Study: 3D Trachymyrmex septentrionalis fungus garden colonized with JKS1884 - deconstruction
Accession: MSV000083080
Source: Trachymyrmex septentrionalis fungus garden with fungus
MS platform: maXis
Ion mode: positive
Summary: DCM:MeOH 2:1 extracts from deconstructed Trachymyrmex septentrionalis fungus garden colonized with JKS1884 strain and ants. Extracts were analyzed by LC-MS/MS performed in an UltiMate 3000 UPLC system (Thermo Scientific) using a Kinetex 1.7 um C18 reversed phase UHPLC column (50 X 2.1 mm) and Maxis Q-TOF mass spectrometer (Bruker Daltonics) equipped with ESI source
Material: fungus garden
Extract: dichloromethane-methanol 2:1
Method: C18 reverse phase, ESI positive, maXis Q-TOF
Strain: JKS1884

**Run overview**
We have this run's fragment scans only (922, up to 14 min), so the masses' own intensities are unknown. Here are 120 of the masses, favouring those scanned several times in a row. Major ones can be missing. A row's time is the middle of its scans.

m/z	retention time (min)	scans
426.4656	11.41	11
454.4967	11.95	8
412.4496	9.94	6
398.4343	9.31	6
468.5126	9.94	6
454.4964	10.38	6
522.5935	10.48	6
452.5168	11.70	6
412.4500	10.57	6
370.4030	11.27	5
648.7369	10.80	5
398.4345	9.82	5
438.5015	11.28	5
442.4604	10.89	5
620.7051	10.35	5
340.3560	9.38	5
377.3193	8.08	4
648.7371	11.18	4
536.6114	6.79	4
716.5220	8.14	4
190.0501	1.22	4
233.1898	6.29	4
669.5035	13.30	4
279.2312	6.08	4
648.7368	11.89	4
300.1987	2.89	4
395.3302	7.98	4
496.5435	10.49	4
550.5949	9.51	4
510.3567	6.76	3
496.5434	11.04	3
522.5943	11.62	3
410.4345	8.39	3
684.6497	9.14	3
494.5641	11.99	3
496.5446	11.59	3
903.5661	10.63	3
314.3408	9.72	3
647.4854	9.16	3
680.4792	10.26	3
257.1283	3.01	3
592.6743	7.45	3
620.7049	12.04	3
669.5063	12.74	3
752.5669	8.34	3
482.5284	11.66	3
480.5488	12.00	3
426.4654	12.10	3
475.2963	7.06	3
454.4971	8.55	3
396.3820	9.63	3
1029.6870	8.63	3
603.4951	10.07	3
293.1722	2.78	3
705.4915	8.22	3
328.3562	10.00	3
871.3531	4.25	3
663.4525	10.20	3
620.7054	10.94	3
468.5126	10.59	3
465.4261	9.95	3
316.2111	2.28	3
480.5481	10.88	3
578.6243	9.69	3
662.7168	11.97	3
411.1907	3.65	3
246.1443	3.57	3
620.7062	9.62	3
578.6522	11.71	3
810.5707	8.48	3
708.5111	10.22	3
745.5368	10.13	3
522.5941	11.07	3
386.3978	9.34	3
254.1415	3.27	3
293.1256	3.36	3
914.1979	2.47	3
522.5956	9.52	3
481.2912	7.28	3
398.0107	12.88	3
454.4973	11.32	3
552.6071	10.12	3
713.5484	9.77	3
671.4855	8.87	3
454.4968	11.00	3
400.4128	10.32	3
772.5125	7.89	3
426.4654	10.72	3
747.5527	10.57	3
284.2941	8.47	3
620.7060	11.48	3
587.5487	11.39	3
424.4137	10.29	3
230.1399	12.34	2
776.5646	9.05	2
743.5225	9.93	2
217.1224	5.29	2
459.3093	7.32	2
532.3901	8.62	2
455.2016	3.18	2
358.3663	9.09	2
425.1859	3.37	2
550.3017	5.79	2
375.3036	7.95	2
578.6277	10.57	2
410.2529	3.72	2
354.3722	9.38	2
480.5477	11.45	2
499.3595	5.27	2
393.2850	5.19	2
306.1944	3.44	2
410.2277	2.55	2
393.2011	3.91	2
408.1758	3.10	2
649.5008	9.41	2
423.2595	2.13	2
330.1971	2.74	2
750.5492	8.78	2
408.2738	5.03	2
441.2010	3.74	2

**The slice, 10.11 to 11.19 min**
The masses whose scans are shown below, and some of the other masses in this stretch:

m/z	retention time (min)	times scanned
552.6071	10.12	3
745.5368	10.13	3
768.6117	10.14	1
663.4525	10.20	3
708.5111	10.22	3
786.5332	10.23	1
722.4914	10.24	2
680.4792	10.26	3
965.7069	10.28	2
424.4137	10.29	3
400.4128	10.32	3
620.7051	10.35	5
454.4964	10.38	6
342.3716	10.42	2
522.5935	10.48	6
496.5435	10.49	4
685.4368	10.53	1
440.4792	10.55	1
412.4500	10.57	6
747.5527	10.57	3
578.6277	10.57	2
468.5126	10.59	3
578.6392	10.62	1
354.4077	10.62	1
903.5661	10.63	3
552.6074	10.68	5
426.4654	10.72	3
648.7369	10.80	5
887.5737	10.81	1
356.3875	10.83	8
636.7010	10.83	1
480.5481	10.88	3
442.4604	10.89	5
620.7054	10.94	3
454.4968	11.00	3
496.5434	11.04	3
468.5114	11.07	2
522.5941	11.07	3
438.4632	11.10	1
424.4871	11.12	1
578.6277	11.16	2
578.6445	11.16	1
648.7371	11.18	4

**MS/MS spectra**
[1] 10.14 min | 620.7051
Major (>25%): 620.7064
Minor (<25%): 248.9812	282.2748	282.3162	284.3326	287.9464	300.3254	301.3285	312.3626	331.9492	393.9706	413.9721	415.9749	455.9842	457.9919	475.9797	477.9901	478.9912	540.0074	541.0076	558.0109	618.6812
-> Reads as inorganic or metal-containing ion. This scan alone may not settle the call.

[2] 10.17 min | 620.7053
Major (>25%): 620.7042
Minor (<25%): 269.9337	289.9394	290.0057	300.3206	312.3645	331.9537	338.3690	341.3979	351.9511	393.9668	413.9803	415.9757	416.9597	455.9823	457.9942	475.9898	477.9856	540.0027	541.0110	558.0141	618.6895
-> Reads as inorganic or metal-containing ion. This scan alone may not settle the call.

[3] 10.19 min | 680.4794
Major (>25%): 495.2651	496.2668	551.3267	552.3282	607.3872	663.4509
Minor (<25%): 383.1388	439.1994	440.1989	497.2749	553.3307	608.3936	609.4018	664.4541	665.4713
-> [M+NH4]+ of C42H63O4P, probably Tris(2,4-di-tert-butylphenyl)phosphate, CC(C)(C)c1ccc(OP(=O)(Oc2ccc(C(C)(C)C)cc2C(C)(C)C)Oc2ccc(C(C)(C)C)cc2C(C)(C)C)c(C(C)(C)C)c1. Likely class: Organic phosphoric acids and derivatives.
Chance of each structure for C42H63O4P [M+NH4]+: Tris(2,4-di-tert-butylphenyl)phosphate, CC(C)(C)c1ccc(OP(=O)(Oc2ccc(C(C)(C)C)cc2C(C)(C)C)Oc2ccc(C(C)(C)C)cc2C(C)(C)C)c(C(C)(C)C)c1 0.80; none of these 0.20
Peaks: 440.1989 = C25H31NO4P+; 495.2651 = C30H40O4P+; 551.3267 = C34H48O4P+

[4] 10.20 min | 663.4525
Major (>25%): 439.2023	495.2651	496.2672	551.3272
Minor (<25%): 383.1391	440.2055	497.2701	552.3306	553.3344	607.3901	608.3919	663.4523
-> Elutes with scan 3, and together they fit one molecule, C42H63O4P, as [M+NH4]+ there and [M+H]+ here. [M+H]+ of Tris(2,4-di-tert-butylphenyl)phosphate (C42H63O4P); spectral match. P(=O)(Oc1ccc(C(C)(C)C)cc1C(C)(C)C)(Oc1ccc(C(C)(C)C)cc1C(C)(C)C)Oc1ccc(C(C)(C)C)cc1C(C)(C)C.
Peaks: 439.2023 = C26H32O4P+; 495.2651 = C30H40O4P+; 551.3272 = C34H48O4P+; 607.3901 = C38H56O4P+ (C4H8 lost); 663.4523 = precursor

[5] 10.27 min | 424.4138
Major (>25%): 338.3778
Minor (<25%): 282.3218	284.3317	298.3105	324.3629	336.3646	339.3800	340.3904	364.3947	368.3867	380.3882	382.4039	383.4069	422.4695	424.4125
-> Tentative composition C27H54NO2+.
Peaks: 338.3778 = C23H48N+ (C4H6O2 lost); 382.4039 = C25H52NO+ (C2H2O lost); 424.4125 = precursor

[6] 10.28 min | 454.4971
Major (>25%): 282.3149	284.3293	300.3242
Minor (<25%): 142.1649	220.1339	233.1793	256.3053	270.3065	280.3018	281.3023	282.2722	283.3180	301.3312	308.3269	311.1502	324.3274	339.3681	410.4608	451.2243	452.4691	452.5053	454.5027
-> Tentative composition C30H64NO+. This scan alone may not settle the call.

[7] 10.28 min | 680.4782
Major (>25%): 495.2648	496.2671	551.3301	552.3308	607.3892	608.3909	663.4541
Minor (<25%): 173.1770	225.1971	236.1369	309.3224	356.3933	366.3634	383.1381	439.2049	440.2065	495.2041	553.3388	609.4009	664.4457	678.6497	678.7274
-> Tentative composition C42H67NO4P+. Likely class: Organic phosphoric acids and derivatives.
Peaks: 439.2049 = C26H32O4P+; 495.2648 = C30H40O4P+; 551.3301 = C34H48O4P+; 607.3892 = C38H56O4P+ (C4H11N lost); 608.3909 = C37H55NO4P+ (C5H12 lost); 663.4541 = C42H64O4P+ (NH3 lost)

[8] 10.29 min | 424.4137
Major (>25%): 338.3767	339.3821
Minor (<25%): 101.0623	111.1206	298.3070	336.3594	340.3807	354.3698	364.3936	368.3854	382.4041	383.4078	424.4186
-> Tentative composition C27H54NO2+. This scan alone may not settle the call.

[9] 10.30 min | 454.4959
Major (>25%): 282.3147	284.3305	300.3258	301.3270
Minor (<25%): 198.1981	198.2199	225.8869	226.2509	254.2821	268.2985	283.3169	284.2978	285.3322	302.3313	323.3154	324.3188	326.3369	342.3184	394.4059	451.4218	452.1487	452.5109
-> Tentative composition C30H64NO+. This scan alone may not settle the call.
Peaks: 282.3147 = C19H40N+; 284.3305 = C19H42N+; 300.3258 = C19H42NO+

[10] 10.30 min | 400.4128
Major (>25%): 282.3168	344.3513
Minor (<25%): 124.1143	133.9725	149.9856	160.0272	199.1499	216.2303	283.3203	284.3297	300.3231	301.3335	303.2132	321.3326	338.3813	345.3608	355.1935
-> Ranked ion formulas (unconfirmed): C25H54NO2+, score 0.16. Losses from the precursor: C4H8 to 344.3513.

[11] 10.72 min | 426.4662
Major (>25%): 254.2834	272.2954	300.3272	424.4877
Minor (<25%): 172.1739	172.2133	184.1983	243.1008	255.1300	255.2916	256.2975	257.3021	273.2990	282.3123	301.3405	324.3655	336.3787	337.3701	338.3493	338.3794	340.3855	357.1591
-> Tentative composition C28H60NO+. This scan alone may not settle the call.

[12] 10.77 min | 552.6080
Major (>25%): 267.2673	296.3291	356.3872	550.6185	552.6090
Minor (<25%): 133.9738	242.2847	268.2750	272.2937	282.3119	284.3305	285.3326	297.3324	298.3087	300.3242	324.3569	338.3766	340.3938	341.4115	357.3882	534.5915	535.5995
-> Tentative composition C37H78NO+.

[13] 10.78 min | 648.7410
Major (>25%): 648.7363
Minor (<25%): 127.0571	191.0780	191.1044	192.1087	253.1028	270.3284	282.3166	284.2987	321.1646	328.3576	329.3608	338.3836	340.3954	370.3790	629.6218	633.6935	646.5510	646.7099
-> Tentative composition C45H94N+. This scan alone may not settle the call.

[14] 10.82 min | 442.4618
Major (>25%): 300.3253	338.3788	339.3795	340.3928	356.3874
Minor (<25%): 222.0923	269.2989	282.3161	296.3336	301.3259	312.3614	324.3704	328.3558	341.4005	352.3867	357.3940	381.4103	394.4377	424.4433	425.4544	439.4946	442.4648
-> Tentative composition C28H60NO2+. This scan alone may not settle the call.
Peaks: 282.3161 = C19H40N+; 300.3253 = C19H42NO+; 312.3614 = C21H46N+; 338.3788 = C23H48N+; 340.3928 = C23H50N+; 356.3874 = C23H50NO+ (C5H10O lost); 381.4103 = C26H53O+ (C2H7NO lost); 442.4648 = precursor

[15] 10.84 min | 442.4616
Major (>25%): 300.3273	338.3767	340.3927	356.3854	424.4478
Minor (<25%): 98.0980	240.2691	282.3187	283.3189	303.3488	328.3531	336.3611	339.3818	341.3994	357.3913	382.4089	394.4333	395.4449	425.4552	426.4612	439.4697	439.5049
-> The ion is C28H60NO2+. This scan alone may not settle the call.

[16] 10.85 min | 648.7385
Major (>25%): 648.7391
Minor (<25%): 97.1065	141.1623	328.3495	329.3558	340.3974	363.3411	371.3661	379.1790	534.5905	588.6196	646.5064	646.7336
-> Tentative composition C45H94N+. This scan alone may not settle the call.

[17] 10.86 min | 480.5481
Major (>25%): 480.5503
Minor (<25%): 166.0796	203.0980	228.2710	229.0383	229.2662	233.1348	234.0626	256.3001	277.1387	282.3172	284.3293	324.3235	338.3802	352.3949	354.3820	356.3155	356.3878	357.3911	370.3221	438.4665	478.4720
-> Tentative composition C33H70N+. This scan alone may not settle the call.

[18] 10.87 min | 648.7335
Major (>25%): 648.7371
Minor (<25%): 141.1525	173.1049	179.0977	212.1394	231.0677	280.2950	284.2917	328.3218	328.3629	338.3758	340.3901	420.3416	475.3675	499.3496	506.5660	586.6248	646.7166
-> Tentative composition C45H94N+. This scan alone may not settle the call.

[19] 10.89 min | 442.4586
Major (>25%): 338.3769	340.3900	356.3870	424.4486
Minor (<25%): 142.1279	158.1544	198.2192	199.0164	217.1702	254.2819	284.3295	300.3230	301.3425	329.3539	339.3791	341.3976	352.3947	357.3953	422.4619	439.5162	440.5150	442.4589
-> Losses from the precursor: H2O to 424.4486. Low-mass fragments fit 158.1544 C9H20NO+.

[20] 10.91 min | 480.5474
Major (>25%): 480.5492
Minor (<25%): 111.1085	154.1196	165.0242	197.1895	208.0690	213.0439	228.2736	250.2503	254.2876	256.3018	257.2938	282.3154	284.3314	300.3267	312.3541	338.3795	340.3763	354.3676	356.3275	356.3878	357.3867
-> Tentative composition C33H70N+. This scan alone may not settle the call.

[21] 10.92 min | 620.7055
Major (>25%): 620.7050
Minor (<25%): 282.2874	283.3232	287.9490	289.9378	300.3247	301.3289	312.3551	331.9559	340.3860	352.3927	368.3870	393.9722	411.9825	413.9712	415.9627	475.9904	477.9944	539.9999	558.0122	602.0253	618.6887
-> Reads as inorganic or metal-containing ion. This scan alone may not settle the call.

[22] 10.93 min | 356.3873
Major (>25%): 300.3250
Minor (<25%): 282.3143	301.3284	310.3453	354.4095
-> Ranked ion formulas (unconfirmed): C23H50NO+, score 0.56. If right, neutral C23H49NO, [M+H]+. Losses from the precursor: C4H8 to 300.3250.

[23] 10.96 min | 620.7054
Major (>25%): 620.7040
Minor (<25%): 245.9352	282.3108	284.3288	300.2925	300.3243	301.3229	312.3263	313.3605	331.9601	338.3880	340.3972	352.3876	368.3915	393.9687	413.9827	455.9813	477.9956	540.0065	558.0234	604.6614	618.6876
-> Reads as inorganic or metal-containing ion. This scan alone may not settle the call.

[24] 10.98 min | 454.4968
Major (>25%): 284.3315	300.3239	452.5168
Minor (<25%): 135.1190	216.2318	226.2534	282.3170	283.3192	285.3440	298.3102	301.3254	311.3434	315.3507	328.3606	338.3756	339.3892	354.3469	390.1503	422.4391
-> Tentative composition C30H64NO+. This scan alone may not settle the call.

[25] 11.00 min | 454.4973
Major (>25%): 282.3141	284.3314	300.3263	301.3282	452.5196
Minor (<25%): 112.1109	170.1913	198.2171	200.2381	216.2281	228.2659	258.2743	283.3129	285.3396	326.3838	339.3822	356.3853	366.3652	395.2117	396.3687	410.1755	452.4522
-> Tentative composition C30H64NO+. This scan alone may not settle the call.

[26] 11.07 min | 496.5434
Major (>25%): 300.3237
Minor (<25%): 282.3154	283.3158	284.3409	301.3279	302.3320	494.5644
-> Tentative composition C33H70NO+. This scan alone may not settle the call.

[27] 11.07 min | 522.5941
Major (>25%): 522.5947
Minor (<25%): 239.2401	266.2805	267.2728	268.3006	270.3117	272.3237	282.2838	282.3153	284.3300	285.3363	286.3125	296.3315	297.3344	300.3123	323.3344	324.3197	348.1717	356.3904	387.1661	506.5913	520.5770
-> Tentative composition C36H76N+. This scan alone may not settle the call.

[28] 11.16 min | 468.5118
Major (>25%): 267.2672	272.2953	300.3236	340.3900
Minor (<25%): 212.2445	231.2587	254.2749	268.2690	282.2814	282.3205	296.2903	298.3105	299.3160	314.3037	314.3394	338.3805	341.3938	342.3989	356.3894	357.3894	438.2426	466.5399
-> Tentative composition C31H66NO+. This scan alone may not settle the call. Some main peaks are unassigned, so the spectrum may be mixed.

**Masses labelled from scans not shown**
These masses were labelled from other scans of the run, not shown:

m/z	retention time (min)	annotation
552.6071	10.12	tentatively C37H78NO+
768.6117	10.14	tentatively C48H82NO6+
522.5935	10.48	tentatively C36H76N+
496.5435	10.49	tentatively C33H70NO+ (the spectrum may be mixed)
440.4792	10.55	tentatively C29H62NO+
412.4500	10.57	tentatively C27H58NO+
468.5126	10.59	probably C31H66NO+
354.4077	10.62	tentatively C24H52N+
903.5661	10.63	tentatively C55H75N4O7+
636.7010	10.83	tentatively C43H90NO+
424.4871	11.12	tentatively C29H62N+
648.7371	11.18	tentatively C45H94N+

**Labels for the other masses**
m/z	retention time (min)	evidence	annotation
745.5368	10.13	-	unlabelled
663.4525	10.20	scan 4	putatively Tris(2,4-di-tert-butylphenyl)phosphate, C42H63O4P [M+H]+, usually a lab contaminant
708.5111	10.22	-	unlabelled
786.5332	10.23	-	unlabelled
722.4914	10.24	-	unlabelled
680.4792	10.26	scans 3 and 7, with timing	probably [M+NH4]+ of the molecule that gives 663.4525 (putatively Tris(2,4-di-tert-butylphenyl)phosphate), usually a lab contaminant
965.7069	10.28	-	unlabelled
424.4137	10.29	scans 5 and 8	tentatively C27H54NO2+
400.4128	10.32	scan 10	unlabelled
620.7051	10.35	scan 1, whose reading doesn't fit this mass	unlabelled
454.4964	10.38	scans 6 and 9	tentatively C30H64NO+
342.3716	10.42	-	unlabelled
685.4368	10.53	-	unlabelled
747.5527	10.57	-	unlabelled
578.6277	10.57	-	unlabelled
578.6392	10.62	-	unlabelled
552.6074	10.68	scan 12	tentatively C37H78NO+
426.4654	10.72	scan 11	tentatively C28H60NO+
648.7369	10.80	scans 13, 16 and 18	tentatively C45H94N+
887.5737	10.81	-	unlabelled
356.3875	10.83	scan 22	unlabelled
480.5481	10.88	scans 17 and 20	tentatively C33H70N+
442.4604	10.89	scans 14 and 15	tentatively C28H60NO2+
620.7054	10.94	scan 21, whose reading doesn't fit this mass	unlabelled
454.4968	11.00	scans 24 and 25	tentatively C30H64NO+
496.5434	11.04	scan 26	tentatively C33H70NO+
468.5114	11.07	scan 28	tentatively C31H66NO+ (the spectrum may be mixed)
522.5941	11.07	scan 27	tentatively C36H76N+
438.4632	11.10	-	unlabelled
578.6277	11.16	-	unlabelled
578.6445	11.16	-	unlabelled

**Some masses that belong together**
- At 10.20 min, 2 masses probably come from one molecule, putatively Tris(2,4-di-tert-butylphenyl)phosphate (C42H63O4P), usually a lab contaminant: 663.4525 [M+H]+ and 680.4792 [M+NH4]+.